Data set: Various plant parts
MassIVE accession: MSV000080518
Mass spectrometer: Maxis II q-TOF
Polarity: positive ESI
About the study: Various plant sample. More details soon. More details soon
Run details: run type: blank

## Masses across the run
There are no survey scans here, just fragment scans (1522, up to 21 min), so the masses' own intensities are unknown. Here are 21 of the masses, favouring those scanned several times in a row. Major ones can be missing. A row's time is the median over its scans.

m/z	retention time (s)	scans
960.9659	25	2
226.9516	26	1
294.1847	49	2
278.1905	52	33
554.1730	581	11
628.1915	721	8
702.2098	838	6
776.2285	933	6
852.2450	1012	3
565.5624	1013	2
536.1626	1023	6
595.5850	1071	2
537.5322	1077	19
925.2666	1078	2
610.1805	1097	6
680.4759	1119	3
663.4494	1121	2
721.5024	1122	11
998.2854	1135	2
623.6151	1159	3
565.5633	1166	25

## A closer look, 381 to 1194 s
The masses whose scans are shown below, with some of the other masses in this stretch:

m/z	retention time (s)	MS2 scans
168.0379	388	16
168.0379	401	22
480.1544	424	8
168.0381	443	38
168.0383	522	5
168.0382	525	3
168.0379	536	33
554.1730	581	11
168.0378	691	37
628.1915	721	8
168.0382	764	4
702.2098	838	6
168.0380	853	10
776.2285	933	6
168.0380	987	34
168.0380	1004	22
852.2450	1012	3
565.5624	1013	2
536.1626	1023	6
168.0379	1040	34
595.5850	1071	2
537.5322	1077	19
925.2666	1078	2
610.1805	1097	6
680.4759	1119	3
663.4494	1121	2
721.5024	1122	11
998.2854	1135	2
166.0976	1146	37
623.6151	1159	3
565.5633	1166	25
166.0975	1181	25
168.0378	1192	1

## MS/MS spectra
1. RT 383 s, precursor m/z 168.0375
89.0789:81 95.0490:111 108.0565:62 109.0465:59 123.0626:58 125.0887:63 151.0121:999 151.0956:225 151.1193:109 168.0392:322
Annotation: Formula candidates: C4H7N3NaO3+ 0.20.

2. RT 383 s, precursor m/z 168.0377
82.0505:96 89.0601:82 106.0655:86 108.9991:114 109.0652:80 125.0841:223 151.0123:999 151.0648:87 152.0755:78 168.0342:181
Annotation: Formula candidates: C4H7N3NaO3+ 0.22.

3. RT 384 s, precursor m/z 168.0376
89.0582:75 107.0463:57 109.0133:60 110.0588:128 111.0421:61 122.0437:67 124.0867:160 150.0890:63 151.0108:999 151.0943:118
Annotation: Fragments with one fitting formula: 89.0582 C4H9O2+. Formula candidates: C4H7N3NaO3+ 0.30.

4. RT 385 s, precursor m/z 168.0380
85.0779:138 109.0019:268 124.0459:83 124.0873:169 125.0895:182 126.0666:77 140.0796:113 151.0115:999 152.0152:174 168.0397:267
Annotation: No confident match or formula.

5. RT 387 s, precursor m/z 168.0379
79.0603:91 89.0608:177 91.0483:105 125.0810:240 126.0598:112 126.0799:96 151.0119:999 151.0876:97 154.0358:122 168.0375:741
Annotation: Not annotated.

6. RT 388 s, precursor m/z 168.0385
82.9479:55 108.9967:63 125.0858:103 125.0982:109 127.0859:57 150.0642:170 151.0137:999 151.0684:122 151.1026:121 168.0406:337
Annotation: Formula candidates: C6H6N3O3+ 0.70. Top candidate: [M+H]+ of C6H5N3O3.

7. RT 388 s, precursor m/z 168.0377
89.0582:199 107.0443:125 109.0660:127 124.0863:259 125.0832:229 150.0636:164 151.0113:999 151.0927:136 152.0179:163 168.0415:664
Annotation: Fragments with one fitting formula: 89.0582 C4H9O2+. Formula candidates: C4H7N3NaO3+ 0.21.

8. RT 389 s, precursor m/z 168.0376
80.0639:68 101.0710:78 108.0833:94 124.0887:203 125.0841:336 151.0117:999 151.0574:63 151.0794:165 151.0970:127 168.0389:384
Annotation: No annotation.

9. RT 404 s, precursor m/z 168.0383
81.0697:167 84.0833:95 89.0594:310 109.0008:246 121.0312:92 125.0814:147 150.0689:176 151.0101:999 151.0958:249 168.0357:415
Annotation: Fragments with one fitting formula: 89.0594 C4H9O2+.

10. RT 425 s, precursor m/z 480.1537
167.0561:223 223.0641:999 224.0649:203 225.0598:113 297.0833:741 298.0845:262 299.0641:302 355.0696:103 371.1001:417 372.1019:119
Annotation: Reads as siloxane background ion.

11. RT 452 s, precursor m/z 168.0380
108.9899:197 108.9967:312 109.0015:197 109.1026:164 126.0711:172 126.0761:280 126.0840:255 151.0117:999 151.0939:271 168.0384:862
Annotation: Not annotated.

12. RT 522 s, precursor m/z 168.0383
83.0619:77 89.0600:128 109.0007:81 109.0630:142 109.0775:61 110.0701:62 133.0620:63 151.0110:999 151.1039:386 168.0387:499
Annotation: Fragments with one fitting formula: 89.0600 C4H9O2+.

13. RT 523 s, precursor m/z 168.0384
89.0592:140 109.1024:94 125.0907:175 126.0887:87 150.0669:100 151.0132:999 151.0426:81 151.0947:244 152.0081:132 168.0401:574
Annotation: Formula candidates: C6H6N3O3+ 0.81. Top candidate: [M+H]+ of C6H5N3O3.

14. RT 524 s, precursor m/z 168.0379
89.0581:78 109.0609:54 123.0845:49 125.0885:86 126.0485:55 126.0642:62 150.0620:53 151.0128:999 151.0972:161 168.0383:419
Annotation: Fragments with one fitting formula: 89.0581 C4H9O2+. Formula candidates: C4H7N3NaO3+ 0.09.

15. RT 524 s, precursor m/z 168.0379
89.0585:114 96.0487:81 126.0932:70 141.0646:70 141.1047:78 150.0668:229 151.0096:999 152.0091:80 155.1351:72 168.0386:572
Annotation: Fragments with one fitting formula: 89.0585 C4H9O2+. Formula candidates: C4H7N3NaO3+ 0.12.

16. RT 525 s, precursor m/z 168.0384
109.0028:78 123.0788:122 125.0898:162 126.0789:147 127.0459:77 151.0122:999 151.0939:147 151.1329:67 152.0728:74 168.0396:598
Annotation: Formula candidates: C6H6N3O3+ 0.69. Top candidate: [M+H]+ of C6H5N3O3.

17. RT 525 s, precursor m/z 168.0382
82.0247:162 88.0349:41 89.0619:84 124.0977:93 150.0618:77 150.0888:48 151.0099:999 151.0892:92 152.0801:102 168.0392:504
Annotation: Ion formula probably C4H7N3NaO3+.
Possible structures for C4H7N3O3 [M+Na]+ (probability):
- 0.50 N-(carbamoylcarbamoyl)acetamide, CC(=O)NC(=O)NC(N)=O
- 0.50 other

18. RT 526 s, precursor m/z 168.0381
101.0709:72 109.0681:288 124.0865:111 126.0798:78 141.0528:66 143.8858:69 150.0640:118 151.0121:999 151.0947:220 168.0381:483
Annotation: No confident match or formula.

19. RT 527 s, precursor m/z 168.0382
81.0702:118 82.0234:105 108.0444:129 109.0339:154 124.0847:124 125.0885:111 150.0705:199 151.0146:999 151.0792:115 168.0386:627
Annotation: No annotation.

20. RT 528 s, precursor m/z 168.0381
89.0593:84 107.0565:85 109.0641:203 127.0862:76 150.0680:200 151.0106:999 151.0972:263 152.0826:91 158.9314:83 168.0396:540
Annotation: Fragments with one fitting formula: 89.0593 C4H9O2+. Formula candidates: C4H7N3NaO3+ 0.11.

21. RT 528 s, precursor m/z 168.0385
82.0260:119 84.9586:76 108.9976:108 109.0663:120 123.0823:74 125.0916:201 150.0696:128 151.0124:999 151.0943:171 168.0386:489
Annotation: Ion formula probably C4H7N3NaO3+.
Possible structures for C4H7N3O3 [M+Na]+ (probability):
- 0.50 N-(carbamoylcarbamoyl)acetamide, CC(=O)NC(=O)NC(N)=O
- 0.50 other

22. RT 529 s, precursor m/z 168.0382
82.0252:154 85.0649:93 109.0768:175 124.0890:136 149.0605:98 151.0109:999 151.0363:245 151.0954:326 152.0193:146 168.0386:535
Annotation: Unassigned.

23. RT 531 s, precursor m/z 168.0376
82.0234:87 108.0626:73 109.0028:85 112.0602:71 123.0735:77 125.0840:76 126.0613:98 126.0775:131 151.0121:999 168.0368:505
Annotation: Formula candidates: C4H7N3NaO3+ 0.13.

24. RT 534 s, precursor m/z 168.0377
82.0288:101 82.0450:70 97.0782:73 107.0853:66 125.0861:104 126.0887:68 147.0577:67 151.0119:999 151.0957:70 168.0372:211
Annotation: Formula candidates: C4H7N3NaO3+ 0.10.

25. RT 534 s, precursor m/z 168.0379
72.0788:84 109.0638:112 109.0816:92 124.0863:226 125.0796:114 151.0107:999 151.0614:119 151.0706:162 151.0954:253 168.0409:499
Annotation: Not annotated.

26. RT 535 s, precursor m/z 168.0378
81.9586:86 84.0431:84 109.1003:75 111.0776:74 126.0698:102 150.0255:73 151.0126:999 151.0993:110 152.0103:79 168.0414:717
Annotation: Formula candidates: C4H7N3NaO3+ 0.20.

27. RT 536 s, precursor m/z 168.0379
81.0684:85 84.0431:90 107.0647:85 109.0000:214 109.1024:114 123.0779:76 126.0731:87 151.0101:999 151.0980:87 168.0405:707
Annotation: Formula candidates: C4H7N3NaO3+ 0.21.

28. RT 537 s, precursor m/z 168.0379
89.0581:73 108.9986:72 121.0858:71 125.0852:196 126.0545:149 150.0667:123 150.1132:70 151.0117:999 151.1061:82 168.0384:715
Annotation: Fragments with one fitting formula: 89.0581 C4H9O2+.

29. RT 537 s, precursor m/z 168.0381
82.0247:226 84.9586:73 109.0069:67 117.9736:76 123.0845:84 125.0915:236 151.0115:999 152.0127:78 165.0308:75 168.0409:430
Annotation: Ion formula probably C4H7N3NaO3+.
Possible structures for C4H7N3O3 [M+Na]+ (probability):
- 0.50 N-(carbamoylcarbamoyl)acetamide, CC(=O)NC(=O)NC(N)=O
- 0.50 other

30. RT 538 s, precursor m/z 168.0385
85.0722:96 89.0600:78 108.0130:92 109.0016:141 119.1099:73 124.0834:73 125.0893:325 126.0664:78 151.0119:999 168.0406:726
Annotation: Fragments with one fitting formula: 89.0600 C4H9O2+.

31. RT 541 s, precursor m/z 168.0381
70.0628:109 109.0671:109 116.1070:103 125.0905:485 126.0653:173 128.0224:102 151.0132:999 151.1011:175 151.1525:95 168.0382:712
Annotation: Not annotated.

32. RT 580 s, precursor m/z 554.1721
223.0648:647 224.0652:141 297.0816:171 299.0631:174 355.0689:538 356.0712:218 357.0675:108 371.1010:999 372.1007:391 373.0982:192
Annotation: Reads as siloxane background ion.

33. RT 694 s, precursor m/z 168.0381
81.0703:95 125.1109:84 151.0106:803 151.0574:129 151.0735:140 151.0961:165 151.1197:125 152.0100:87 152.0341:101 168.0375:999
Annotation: Unknown.

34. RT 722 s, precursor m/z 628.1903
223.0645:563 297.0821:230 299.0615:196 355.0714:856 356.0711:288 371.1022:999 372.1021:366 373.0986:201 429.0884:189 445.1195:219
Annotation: Reads as siloxane background ion.

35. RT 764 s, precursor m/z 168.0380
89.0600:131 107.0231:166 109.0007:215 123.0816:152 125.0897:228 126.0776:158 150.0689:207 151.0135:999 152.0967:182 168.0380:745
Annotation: Fragments with one fitting formula: 89.0600 C4H9O2+.

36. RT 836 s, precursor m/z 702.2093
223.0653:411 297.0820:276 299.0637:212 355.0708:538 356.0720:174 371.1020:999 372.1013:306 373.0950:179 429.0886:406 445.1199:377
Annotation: Reads as siloxane background ion.

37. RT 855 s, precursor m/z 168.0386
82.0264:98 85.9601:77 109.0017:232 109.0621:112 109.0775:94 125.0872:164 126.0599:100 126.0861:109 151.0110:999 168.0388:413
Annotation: Ion formula probably C4H7N3NaO3+.
Possible structures for C4H7N3O3 [M+Na]+ (probability):
- 0.50 N-(carbamoylcarbamoyl)acetamide, CC(=O)NC(=O)NC(N)=O
- 0.50 other

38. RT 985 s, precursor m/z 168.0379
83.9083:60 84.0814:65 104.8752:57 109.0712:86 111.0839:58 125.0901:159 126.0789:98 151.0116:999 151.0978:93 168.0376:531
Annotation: Formula candidates: C4H7N3NaO3+ 0.10.

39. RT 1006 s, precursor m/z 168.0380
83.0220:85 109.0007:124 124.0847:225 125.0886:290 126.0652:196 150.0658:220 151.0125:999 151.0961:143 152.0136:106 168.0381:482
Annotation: Fragments with one fitting formula: 83.0220 C3H3N2O+.

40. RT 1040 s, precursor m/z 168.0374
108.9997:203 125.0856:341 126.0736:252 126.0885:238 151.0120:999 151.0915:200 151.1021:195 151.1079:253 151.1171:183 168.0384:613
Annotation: Unassigned.

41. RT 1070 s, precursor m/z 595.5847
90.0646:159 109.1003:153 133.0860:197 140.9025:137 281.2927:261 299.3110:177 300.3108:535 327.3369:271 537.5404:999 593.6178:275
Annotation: No annotation.

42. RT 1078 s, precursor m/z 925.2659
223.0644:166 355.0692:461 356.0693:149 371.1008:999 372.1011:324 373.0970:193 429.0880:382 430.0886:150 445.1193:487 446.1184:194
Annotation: Reads as siloxane background ion.

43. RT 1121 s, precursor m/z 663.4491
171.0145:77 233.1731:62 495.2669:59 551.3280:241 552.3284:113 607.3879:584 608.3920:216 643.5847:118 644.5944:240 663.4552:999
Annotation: Mass differences fit C4H8 to 607.3879. Fragment formulas: 607.3879 C38H56O4P+, 551.3280 C34H48O4P+, 495.2669 C30H40O4P+. C42H64O4P+; most likely C42H63O4P as [M+H]+. No structure assigned.
Possible structures for C42H63O4P [M+H]+ (probability):
- 0.34 Tris(2,4-di-tert-butylphenyl)phosphate, CC(C)(C)c1ccc(OP(=O)(Oc2ccc(C(C)(C)C)cc2C(C)(C)C)Oc2ccc(C(C)(C)C)cc2C(C)(C)C)c(C(C)(C)C)c1
- 0.66 other

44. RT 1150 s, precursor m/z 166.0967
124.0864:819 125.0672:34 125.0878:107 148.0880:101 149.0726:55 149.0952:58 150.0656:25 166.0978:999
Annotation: Mass differences fit C2H2O to 124.0864. Fragment formulas: 148.0880 C8H10N3+, 124.0864 C6H10N3+. C8H12N3O+; most likely C8H11N3O as [M+H]+. No structure assigned.
Possible structures for C8H11N3O [M+H]+ (probability):
- 0.08 CC(=O)Nc1ccc(C)c(N)n1 (in silico)
- 0.04 CC(=O)Nc1cc(C)cc(N)n1 (in silico)
- 0.03 CC(=O)Nc1nc(N)ccc1C (in silico)
- 0.85 other

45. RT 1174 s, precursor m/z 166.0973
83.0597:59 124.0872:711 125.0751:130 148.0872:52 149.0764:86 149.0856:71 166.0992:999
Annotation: Mass differences fit C2H2O to 124.0872. C8H12N3O+; most likely C8H11N3O as [M+H]+. No structure assigned. This scan alone may not settle the call.
Possible structures for C8H11N3O [M+H]+ (probability):
- 0.08 N-(2,5-dimethylpyrimidin-4-yl)acetamide, CC(=O)Nc1nc(C)ncc1C (in silico)
- 0.04 CC(=O)Nc1cnc(C)nc1C (in silico)
- 0.03 CC(=O)Nc1nc(C)cnc1C (in silico)
- 0.85 other

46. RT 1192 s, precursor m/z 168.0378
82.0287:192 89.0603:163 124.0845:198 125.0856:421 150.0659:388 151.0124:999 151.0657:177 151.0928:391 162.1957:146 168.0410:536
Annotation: Unassigned.

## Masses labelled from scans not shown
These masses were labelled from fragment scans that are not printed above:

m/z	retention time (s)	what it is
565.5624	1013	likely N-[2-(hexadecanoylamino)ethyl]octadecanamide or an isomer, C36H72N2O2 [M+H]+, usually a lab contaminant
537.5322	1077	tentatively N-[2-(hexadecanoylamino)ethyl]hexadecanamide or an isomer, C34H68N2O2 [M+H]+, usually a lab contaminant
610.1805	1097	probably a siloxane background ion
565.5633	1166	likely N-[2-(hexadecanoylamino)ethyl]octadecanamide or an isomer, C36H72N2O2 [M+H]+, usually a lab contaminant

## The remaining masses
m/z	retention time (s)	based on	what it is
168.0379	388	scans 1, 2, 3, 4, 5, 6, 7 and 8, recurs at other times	unknown (perhaps background, or a peak's tail)
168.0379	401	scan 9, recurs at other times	unknown (perhaps background, or a peak's tail)
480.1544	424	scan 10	probably a siloxane background ion
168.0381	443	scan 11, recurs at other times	unknown (perhaps background, or a peak's tail)
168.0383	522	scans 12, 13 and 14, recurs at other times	unknown (perhaps background, or a peak's tail)
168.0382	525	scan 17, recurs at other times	tentatively C4H7N3NaO3+ (perhaps background, or a peak's tail)
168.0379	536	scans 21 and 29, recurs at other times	tentatively C4H7N3NaO3+ (perhaps background, or a peak's tail)
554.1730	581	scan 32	probably a siloxane background ion
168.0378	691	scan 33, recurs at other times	unknown (perhaps background, or a peak's tail)
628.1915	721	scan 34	probably a siloxane background ion
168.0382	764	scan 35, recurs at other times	unknown (perhaps background, or a peak's tail)
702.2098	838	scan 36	probably a siloxane background ion
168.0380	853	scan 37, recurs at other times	tentatively C4H7N3NaO3+ (perhaps background, or a peak's tail)
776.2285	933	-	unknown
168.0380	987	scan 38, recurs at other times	unknown (perhaps background, or a peak's tail)
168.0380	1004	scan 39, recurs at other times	unknown (perhaps background, or a peak's tail)
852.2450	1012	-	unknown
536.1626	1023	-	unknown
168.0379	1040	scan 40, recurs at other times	unknown (perhaps background, or a peak's tail)
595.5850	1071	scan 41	unknown
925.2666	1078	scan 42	probably a siloxane background ion
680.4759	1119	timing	probably [M+NH4]+ of the molecule that gives 663.4494 (C42H63O4P)
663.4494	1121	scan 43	probably C42H63O4P [M+H]+
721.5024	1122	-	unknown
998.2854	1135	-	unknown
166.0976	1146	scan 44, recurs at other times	probably C8H11N3O [M+H]+ (perhaps background, or a peak's tail)
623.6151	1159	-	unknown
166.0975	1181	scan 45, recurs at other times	probably C8H11N3O [M+H]+ (perhaps background, or a peak's tail)
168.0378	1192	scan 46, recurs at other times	unknown (perhaps background, or a peak's tail)

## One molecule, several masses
- At 1121 s, 2 masses probably come from one molecule, C42H63O4P: 663.4494 [M+H]+ and 680.4759 [M+NH4]+.